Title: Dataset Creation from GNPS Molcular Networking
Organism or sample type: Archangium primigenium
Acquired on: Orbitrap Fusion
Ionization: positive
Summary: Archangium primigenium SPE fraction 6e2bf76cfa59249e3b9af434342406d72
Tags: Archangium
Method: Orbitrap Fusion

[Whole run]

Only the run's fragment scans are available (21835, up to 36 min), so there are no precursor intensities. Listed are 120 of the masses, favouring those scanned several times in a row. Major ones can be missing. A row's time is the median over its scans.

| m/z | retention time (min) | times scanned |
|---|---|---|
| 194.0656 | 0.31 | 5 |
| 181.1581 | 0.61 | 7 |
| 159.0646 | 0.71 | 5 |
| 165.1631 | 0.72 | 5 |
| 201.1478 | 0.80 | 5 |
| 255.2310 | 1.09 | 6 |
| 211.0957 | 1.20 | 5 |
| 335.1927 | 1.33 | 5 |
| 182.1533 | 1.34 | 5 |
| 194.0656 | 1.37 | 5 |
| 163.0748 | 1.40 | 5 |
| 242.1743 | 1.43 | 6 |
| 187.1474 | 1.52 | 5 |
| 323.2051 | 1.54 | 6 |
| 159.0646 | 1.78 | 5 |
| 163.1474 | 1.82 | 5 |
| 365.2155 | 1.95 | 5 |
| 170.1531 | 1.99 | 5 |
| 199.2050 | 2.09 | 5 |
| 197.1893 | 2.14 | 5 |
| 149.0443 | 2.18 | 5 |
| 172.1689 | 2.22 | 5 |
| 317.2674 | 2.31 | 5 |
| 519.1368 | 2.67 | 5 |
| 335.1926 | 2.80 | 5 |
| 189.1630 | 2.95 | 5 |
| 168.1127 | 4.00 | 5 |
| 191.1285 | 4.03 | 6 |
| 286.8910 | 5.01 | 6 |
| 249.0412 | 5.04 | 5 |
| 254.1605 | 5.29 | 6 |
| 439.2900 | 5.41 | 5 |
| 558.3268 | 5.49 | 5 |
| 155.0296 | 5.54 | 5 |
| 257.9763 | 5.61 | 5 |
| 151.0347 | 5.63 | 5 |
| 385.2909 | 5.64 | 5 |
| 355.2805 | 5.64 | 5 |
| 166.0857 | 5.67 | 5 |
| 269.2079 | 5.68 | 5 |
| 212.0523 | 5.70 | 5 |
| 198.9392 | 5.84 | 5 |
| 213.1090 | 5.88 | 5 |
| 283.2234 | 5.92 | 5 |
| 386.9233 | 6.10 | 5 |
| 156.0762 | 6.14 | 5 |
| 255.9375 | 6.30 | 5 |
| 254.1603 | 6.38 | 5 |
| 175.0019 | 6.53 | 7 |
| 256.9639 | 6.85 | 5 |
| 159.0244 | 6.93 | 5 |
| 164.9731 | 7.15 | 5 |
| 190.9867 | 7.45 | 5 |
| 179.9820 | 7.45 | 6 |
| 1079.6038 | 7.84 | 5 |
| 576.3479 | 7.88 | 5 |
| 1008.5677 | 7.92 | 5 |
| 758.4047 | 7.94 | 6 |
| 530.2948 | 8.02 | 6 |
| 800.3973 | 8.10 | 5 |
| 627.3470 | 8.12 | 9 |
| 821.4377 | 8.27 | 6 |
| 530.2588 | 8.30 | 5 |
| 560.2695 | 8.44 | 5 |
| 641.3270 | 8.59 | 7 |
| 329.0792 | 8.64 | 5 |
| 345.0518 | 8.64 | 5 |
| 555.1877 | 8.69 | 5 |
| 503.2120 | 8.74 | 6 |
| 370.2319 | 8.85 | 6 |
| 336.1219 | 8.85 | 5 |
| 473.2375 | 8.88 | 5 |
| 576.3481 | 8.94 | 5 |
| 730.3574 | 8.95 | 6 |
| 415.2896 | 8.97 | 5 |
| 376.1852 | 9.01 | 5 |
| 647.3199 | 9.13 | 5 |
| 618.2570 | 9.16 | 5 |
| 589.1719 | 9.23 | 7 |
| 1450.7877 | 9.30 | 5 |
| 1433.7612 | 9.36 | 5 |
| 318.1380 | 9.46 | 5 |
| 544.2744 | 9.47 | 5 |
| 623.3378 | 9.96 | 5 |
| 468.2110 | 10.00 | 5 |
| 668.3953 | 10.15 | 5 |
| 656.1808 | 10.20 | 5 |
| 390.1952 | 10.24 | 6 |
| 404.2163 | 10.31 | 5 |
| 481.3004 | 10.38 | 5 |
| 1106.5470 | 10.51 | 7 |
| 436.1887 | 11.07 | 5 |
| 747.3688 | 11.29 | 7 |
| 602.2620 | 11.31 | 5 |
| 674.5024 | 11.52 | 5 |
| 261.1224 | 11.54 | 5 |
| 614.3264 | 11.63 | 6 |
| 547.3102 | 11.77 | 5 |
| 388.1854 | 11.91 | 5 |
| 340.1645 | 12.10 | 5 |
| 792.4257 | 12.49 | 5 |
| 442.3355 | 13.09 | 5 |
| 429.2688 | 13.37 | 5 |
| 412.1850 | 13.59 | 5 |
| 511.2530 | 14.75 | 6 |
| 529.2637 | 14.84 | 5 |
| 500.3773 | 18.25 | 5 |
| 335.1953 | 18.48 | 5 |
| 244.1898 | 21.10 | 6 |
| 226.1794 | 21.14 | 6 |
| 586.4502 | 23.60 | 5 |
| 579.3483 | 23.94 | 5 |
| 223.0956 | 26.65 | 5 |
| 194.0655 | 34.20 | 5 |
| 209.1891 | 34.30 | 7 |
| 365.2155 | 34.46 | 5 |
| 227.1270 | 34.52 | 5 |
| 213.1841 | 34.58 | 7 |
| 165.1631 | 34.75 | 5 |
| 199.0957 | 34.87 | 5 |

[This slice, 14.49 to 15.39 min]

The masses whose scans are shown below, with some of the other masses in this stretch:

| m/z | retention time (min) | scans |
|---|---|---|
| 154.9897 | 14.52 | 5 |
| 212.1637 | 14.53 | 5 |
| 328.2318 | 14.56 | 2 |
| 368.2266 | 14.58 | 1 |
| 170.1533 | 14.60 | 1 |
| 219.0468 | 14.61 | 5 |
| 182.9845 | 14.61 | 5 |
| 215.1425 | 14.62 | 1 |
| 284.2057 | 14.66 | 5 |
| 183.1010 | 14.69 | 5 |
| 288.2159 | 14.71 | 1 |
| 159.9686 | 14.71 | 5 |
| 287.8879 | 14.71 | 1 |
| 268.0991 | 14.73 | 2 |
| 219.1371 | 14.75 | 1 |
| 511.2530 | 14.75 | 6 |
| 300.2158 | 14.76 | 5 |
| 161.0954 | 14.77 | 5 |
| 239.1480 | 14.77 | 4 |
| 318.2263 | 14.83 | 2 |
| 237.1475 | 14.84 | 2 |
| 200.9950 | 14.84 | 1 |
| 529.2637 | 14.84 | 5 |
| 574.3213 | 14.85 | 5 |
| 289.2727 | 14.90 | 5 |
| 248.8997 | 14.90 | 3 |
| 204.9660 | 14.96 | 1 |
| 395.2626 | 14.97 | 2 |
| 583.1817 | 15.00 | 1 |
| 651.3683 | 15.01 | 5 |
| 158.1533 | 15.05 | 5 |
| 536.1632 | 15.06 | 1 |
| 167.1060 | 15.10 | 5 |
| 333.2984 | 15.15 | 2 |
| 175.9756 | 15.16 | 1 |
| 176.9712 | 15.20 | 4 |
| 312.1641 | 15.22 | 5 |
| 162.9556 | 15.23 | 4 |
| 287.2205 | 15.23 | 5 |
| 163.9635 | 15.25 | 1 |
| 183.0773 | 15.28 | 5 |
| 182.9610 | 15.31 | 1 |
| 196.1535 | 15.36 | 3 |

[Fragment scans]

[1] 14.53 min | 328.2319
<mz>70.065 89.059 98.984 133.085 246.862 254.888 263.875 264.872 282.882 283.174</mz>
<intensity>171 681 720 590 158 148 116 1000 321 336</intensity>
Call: Ion formula probably C14H34NO7+. Much of the strong signal is not assigned to this ion.

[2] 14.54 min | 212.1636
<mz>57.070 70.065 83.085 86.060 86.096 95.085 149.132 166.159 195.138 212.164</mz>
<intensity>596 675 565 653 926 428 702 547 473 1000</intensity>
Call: Ion formula C12H22NO2+; adduct and structure open. (p = 0.99).
Assigned peaks: 57.070: C4H9+ | 70.065: C4H8N+ | 83.085: C6H11+ | 86.060: C4H8NO+ | 86.096: C5H12N+ | 95.085: C7H11+ | 149.132: C11H17+ (loss of CH5NO2) | 166.159: C11H20N+ (loss of CH2O2) | 195.138: C12H19O2+ (loss of NH3) | 212.164: C12H22NO2+ precursor

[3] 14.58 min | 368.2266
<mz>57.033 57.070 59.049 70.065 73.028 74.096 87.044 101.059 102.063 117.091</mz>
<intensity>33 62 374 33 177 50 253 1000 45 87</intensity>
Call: Tentatively C(COCCOCCOCC1CO1)OCCOCCOCC1CO1 or a related isomer (C16H30O8, [M+NH4]+). (p = 0.51).
Candidates for C16H30O8 [M+NH4]+, with the chance of each: C(COCCOCCOCC1CO1)OCCOCCOCC1CO1 0.26 | CCOC(=O)CCOCCOCCOCCOCCC(=O)OCC 0.06 | something else 0.68
Assigned peaks: 57.070: C4H9+ | 59.049: C3H7O+ | 73.028: C3H5O2+ | 87.044: C4H7O2+ | 101.059: C5H9O2+ | 117.091: C6H13O2+

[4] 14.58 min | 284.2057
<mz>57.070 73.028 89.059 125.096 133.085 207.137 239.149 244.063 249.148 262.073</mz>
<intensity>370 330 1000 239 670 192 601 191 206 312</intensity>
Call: Ion formula probably C12H30NO6+. This spectrum alone may not be enough to confirm it. (p = 0.78).
Candidates for C12H26O6 [M+NH4]+, with the chance of each: 3,6,9,12,15-Pentaoxaheptadecan-1-ol, CCOCCOCCOCCOCCOCCO 0.39 | something else 0.61
Assigned peaks: 57.070: C4H9+ | 73.028: C3H5O2+ | 89.059: C4H9O2+ | 125.096: C8H13O+ | 133.085: C6H13O3+ | 239.149: C10H23O6+ (loss of C2H7N)

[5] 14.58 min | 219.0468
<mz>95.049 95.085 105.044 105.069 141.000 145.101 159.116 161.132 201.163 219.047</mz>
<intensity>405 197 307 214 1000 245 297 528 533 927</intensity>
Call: Diphenylsulfone, O=S(=O)(c1ccccc1)c1ccccc1; C12H10O2S, [M+H]+. No standard was run.

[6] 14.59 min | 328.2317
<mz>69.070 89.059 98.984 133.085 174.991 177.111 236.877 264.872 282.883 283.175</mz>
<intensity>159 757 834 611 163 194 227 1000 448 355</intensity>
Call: Ion formula probably C14H34NO7+. Much of the strong signal is not assigned to this ion.

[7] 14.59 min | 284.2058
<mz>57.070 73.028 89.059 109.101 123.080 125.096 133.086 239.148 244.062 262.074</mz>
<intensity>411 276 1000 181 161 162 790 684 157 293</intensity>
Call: Ion formula probably C12H30NO6+. This spectrum alone may not be enough to confirm it. (p = 0.72).
Candidates for C12H26O6 [M+NH4]+, with the chance of each: 3,6,9,12,15-Pentaoxaheptadecan-1-ol, CCOCCOCCOCCOCCOCCO 0.34 | something else 0.66
Assigned peaks: 57.070: C4H9+ | 73.028: C3H5O2+ | 89.059: C4H9O2+ | 109.101: C8H13+ | 123.080: C8H11O+ | 125.096: C8H13O+ | 133.086: C6H13O3+ | 239.148: C10H23O6+ (loss of C2H7N)

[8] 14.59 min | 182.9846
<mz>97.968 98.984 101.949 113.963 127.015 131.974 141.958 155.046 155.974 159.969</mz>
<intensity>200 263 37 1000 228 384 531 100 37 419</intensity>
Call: Reads as iron adduct ion (FeC5H7N2O2+). (p = 0.93)

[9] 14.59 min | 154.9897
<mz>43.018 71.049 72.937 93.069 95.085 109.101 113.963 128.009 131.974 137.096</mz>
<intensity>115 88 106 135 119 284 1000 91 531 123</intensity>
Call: Reads as iron adduct ion (FeC4H7N2O+). (p = 0.92)

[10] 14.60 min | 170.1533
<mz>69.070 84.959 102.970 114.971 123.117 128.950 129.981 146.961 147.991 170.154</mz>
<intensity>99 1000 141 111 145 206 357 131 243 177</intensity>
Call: Ion C10H20NO+, likely [M+NH4]+ of C10H16O; structure open. Much of the strong signal is not assigned to this ion.

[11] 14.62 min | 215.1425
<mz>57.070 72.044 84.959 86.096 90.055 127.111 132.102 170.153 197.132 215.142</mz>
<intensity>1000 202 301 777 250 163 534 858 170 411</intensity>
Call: Losses from the precursor: H2O to 197.132. By mass alone: 57.070 C4H9+. No formula scored well. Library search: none.

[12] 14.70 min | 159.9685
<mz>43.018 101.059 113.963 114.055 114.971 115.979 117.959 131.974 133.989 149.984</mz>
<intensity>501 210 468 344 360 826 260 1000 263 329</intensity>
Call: Reads as iron adduct ion (FeC3H6NO3+). (p = 0.97)

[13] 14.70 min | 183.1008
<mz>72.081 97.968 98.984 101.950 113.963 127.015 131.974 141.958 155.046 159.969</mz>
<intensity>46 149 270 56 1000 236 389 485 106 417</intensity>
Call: Ion formula probably C10H15O3+. This spectrum alone may not be enough to confirm it. Much of the strong signal is not assigned to this ion.

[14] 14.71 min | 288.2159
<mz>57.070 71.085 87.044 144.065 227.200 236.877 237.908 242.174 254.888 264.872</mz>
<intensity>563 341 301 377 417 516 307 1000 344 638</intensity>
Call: Ion formula probably C15H30NO4+. (p = 0.75).
Assigned peaks: 57.070: C4H9+ | 71.085: C5H11+ | 87.044: C4H7O2+ | 144.065: C6H10NO3+ | 227.200: C14H27O2+ (loss of CH3NO2) | 242.174: C13H24NO3+ (loss of C2H6O)

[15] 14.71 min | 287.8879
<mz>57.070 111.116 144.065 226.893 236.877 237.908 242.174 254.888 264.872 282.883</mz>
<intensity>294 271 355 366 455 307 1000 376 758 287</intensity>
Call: By mass alone: 57.070 C4H9+. No formula scored well. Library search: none.

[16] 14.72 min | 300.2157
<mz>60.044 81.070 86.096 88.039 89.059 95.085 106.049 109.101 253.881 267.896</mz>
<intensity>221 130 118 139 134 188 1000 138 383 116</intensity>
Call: Probably FA 13:1 amide of serine, C16H29NO4, as [M+H]+. (p = 0.75).
Assigned peaks: 60.044: C2H6NO+ | 81.070: C6H9+ | 86.096: C5H12N+ | 88.039: C3H6NO2+ | 95.085: C7H11+ | 106.049: C3H8NO3+ | 109.101: C8H13+

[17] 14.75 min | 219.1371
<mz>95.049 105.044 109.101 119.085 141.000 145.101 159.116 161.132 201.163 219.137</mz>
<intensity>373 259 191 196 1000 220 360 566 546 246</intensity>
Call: Ion C14H19O2+, likely [M+H]+ of C14H18O2; structure open. (p = 0.77).
Assigned peaks: 95.049: C6H7O+ | 109.101: C8H13+ | 119.085: C9H11+ | 145.101: C11H13+ (loss of C3H6O2) | 159.116: C12H15+ (loss of C2H4O2) | 161.132: C12H17+ (loss of C2H2O2) | 219.137: C14H19O2+ precursor

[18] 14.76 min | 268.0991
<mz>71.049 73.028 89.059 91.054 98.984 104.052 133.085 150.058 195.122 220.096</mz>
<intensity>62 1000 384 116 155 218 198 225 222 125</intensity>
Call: Ion C13H18NO3S+, likely [M+H]+ of C13H17NO3S; structure open. (p = 0.98). Class: Carboxylic acids and derivatives.
Assigned peaks: 71.049: C4H7O+ | 73.028: C3H5O2+ | 91.054: C7H7+ | 104.052: C4H10NS+ | 150.058: C5H12NO2S+ | 220.096: C12H14NO3+ (loss of CH4S)

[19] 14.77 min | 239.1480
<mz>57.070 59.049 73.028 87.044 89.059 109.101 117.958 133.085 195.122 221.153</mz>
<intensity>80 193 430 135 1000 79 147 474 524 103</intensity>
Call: Tentatively pentaethylene glycol, OCCOCCOCCOCCOCCO or a related isomer (C10H22O6, [M+H]+). (p = 0.55). Class: Organooxygen compounds.
Candidates for C10H22O6 [M+H]+, with the chance of each: pentaethylene glycol, OCCOCCOCCOCCOCCO 0.42 | something else 0.58
Assigned peaks: 57.070: C4H9+ | 59.049: C3H7O+ | 73.028: C3H5O2+ | 87.044: C4H7O2+ | 89.059: C4H9O2+ | 109.101: C8H13+ | 133.085: C6H13O3+ | 195.122: C8H19O5+ (loss of C2H4O)

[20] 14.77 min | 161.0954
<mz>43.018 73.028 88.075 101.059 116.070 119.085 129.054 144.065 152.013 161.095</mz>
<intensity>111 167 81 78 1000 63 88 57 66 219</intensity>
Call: Ion formula probably C11H13O+. Possibly formed in the source. Much of the strong signal is not assigned to this ion.

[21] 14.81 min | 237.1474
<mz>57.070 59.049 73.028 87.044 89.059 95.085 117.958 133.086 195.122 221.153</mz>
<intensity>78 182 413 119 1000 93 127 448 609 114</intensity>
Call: Ion C14H21O3+, likely [M+H]+ of C14H20O3; structure open. (p = 0.90).
Assigned peaks: 57.070: C4H9+ | 59.049: C3H7O+ | 73.028: C3H5O2+ | 87.044: C4H7O2+ | 95.085: C7H11+

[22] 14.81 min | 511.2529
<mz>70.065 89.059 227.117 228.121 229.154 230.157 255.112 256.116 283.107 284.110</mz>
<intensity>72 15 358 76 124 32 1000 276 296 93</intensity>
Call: Ion C27H35N4O6+, likely [M+H]+ of C27H34N4O6; structure open. (p = 0.96).
Assigned peaks: 70.065: C4H8N+ | 227.117: C14H15N2O+ | 229.154: C11H21N2O3+ | 255.112: C15H15N2O2+ | 283.107: C16H15N2O3+

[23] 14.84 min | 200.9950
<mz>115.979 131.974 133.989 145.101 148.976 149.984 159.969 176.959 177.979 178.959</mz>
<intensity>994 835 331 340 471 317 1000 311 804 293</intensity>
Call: Likely inorganic or metal-containing ion. (p = 0.65)

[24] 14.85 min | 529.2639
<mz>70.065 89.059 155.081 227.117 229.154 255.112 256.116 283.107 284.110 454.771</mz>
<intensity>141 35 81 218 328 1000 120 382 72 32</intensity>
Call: Ion formula C27H37N4O7+; adduct and structure open. This ion alone may not settle the call. (p = 0.93).
Assigned peaks: 70.065: C4H8N+ | 155.081: C7H11N2O2+ | 227.117: C14H15N2O+ | 229.154: C11H21N2O3+ | 255.112: C15H15N2O2+ | 283.107: C16H15N2O3+

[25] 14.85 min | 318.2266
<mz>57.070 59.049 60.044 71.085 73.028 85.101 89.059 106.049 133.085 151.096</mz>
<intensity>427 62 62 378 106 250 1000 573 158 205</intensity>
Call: Ion C16H32NO5+, likely [M+H]+ of C16H31NO5; structure open. (p = 0.98).
Assigned peaks: 57.070: C4H9+ | 59.049: C3H7O+ | 60.044: C2H6NO+ | 71.085: C5H11+ | 73.028: C3H5O2+ | 85.101: C6H13+ | 89.059: C4H9O2+ | 106.049: C3H8NO3+ | 133.085: C6H13O3+ | 151.096: C6H15O4+

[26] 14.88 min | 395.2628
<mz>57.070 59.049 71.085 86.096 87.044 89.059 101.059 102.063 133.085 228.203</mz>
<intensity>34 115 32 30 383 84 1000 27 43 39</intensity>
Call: Ion formula probably C19H39O8+. A better scan would help confirm this. (p = 0.83).
Assigned peaks: 59.049: C3H7O+ | 87.044: C4H7O2+ | 89.059: C4H9O2+ | 101.059: C5H9O2+ | 133.085: C6H13O3+

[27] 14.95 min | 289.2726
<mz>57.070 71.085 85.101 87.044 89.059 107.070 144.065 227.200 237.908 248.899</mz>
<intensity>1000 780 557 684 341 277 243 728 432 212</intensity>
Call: By mass alone: 107.070 C4H11O3+, 89.059 C4H9O2+, 87.044 C4H7O2+, 85.101 C6H13+, 71.085 C5H11+, 57.070 C4H9+. Often a marker: 89.059 (polyethylene glycol unit); isomers are possible. No formula scored well. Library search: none.

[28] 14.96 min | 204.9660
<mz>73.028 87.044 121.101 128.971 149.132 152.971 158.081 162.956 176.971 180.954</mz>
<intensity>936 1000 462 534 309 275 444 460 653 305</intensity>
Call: Losses from the precursor: CO to 176.971, C2H2O to 162.956. No formula scored well. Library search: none.

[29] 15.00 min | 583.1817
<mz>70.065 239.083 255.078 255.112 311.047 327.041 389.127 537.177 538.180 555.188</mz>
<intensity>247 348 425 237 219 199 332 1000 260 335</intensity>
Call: Losses from the precursor: CO to 555.188, CH2O2 to 537.177. By mass alone: 70.065 C4H8N+. Often a marker: 70.065 (proline immonium); isomers are possible. No formula scored well. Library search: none.

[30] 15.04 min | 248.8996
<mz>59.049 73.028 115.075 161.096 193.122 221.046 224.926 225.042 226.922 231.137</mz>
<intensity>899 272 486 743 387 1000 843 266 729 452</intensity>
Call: No formula scored well. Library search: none.

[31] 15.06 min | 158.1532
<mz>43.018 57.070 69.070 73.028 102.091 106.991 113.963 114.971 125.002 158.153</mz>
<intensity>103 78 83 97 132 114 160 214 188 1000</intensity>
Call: Ion C9H20NO+, likely [M+H]+ of C9H19NO; structure open.

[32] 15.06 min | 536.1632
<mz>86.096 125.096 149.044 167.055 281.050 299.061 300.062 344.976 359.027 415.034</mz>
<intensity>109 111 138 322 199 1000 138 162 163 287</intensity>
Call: By mass alone: 149.044 C5H9O5+, 125.096 C8H13O+, 86.096 C5H12N+. No formula scored well. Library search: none.

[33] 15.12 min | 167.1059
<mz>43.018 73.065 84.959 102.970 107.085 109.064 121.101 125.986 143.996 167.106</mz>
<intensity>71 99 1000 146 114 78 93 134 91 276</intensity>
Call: Ion C10H15O2+, likely [M+H]+ of C10H14O2; structure open. Much of the strong signal is not assigned to this ion.

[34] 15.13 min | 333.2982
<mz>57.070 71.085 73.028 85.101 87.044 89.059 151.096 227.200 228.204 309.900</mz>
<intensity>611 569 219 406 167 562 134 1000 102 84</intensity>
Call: Ion formula C19H41O4+; adduct and structure open. (p = 0.98). Class: Organooxygen compounds.
Assigned peaks: 57.070: C4H9+ | 71.085: C5H11+ | 73.028: C3H5O2+ | 85.101: C6H13+ | 87.044: C4H7O2+ | 151.096: C6H15O4+

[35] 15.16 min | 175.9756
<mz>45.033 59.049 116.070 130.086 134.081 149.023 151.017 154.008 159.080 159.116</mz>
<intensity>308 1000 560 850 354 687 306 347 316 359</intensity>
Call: No formula scored well. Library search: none.

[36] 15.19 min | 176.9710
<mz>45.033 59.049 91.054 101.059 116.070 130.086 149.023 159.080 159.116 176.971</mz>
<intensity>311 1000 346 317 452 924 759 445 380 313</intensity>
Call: No formula scored well. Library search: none.

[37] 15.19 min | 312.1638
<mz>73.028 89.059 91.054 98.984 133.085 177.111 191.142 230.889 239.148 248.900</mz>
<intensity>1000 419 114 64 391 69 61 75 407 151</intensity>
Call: Ion C12H26NO8+, likely [M+NH4]+ of C12H22O8; structure open. (p = 0.78).
Candidates for C12H22O8 [M+NH4]+, with the chance of each: O=COCCOCCOCCOCCOCCOC=O (in silico) 0.14 | O=C(O)CCOCCOCCOCCOCCC(=O)O 0.07 | something else 0.79
Assigned peaks: 73.028: C3H5O2+ | 89.059: C4H9O2+ | 91.054: C7H7+ | 133.085: C6H13O3+ | 177.111: C8H17O4+ | 239.148: C10H23O6+ (loss of C2H3NO2)

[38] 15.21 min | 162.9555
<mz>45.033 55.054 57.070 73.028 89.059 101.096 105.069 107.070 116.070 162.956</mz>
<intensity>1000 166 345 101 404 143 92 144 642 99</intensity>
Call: No formula scored well. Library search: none.

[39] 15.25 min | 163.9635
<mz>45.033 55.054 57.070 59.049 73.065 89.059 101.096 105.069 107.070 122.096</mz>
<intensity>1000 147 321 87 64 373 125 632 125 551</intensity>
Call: No formula scored well. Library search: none.

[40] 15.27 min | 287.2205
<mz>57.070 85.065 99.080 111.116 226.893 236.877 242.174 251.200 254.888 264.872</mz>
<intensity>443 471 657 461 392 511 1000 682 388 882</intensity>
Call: Ion C16H31O4+, likely [M+H]+ of C16H30O4; structure open. (p = 0.88).
Assigned peaks: 57.070: C4H9+ | 85.065: C5H9O+ | 99.080: C6H11O+ | 111.116: C8H15+ | 251.200: C16H27O2+ (loss of 2 H2O)

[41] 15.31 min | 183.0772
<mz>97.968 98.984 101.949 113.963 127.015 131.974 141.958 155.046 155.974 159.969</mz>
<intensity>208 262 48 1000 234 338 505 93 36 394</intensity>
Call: Ion formula probably C6H16O4P+. Much of the strong signal is not assigned to this ion.

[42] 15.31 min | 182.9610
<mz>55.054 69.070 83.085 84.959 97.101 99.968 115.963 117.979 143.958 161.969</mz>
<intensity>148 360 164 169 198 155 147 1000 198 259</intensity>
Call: No formula scored well. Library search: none.

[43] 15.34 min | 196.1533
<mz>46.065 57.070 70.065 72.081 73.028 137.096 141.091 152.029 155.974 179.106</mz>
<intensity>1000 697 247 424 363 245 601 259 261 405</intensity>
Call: Ion formula probably C8H22NO4+. This spectrum alone may not be enough to confirm it. (p = 0.52).
Assigned peaks: 57.070: C4H9+ | 73.028: C3H5O2+

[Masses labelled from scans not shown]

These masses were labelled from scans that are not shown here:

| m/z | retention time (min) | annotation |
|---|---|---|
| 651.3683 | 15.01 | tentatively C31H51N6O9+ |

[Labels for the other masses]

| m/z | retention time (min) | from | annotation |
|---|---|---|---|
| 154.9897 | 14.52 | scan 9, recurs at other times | probably an iron adduct ion (perhaps background, or a peak's tail) |
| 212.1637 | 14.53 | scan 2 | C12H22NO2+ |
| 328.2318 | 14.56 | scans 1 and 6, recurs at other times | tentatively C14H34NO7+ (the spectrum may be mixed) (perhaps background, or a peak's tail) |
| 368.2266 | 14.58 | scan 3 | tentatively C(COCCOCCOCC1CO1)OCCOCCOCC1CO1 or an isomer, C16H30O8 [M+NH4]+, usually a lab contaminant |
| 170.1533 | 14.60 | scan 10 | probably C10H16O [M+NH4]+ (the spectrum may be mixed) |
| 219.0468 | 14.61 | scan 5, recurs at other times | likely Diphenylsulfone, C12H10O2S [M+H]+, usually a lab contaminant (perhaps background, or a peak's tail) |
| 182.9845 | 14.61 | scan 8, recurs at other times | probably an iron adduct ion (perhaps background, or a peak's tail) |
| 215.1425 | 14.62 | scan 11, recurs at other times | unknown (perhaps background, or a peak's tail) |
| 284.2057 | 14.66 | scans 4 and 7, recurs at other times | tentatively C12H30NO6+ (perhaps background, or a peak's tail) |
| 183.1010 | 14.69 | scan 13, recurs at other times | tentatively C10H15O3+ (the spectrum may be mixed) (perhaps background, or a peak's tail) |
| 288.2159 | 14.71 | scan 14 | tentatively C15H30NO4+ |
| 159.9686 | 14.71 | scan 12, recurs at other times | probably an iron adduct ion (perhaps background, or a peak's tail) |
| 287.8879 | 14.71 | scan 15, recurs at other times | unknown (perhaps background, or a peak's tail) |
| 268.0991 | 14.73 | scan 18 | probably C13H17NO3S [M+H]+ |
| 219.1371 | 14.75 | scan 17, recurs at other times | probably C14H18O2 [M+H]+ (perhaps background, or a peak's tail) |
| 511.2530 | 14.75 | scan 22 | probably C27H34N4O6 [M+H]+ |
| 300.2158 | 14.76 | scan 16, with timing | likely FA 13:1 amide of serine, C16H29NO4 [M+H]+, though it may just be [M+H-H2O]+ of the molecule that gives 318.2263 (C16H31NO5) |
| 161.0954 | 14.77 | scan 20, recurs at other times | tentatively C11H13O+ (the spectrum may be mixed) (perhaps background, or a peak's tail) |
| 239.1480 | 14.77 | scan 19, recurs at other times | tentatively pentaethylene glycol or an isomer, C10H22O6 [M+H]+, usually a lab contaminant (perhaps background, or a peak's tail) |
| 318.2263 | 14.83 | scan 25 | probably C16H31NO5 [M+H]+ |
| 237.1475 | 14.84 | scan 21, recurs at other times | probably C14H20O3 [M+H]+ (perhaps background, or a peak's tail) |
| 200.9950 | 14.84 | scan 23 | probably an inorganic or metal-containing ion |
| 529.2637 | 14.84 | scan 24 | probably C27H37N4O7+ |
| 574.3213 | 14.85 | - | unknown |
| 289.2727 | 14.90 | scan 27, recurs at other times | unknown (perhaps background, or a peak's tail) |
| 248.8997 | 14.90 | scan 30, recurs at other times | unknown (perhaps background, or a peak's tail) |
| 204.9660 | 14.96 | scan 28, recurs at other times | unknown (perhaps background, or a peak's tail) |
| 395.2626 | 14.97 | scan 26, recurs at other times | tentatively C19H39O8+ (perhaps background, or a peak's tail) |
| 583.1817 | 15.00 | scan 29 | unknown |
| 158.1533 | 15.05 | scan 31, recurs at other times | probably C9H19NO [M+H]+ (perhaps background, or a peak's tail) |
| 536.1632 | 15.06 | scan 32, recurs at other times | unknown (perhaps background, or a peak's tail) |
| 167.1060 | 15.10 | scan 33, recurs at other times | probably C10H14O2 [M+H]+ (the spectrum may be mixed) (perhaps background, or a peak's tail) |
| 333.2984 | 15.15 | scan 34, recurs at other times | C19H41O4+ (perhaps background, or a peak's tail) |
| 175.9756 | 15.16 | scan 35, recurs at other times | unknown (perhaps background, or a peak's tail) |
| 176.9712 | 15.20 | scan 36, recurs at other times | unknown (perhaps background, or a peak's tail) |
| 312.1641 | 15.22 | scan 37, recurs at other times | probably C12H22O8 [M+NH4]+ (perhaps background, or a peak's tail) |
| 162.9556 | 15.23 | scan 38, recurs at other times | unknown (perhaps background, or a peak's tail) |
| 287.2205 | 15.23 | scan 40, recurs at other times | probably C16H30O4 [M+H]+ (perhaps background, or a peak's tail) |
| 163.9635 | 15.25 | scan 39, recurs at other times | unknown (perhaps background, or a peak's tail) |
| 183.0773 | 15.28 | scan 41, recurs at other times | tentatively C6H16O4P+ (the spectrum may be mixed) (perhaps background, or a peak's tail) |
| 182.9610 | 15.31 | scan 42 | unknown |
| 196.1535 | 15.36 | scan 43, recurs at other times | tentatively C8H22NO4+ (perhaps background, or a peak's tail) |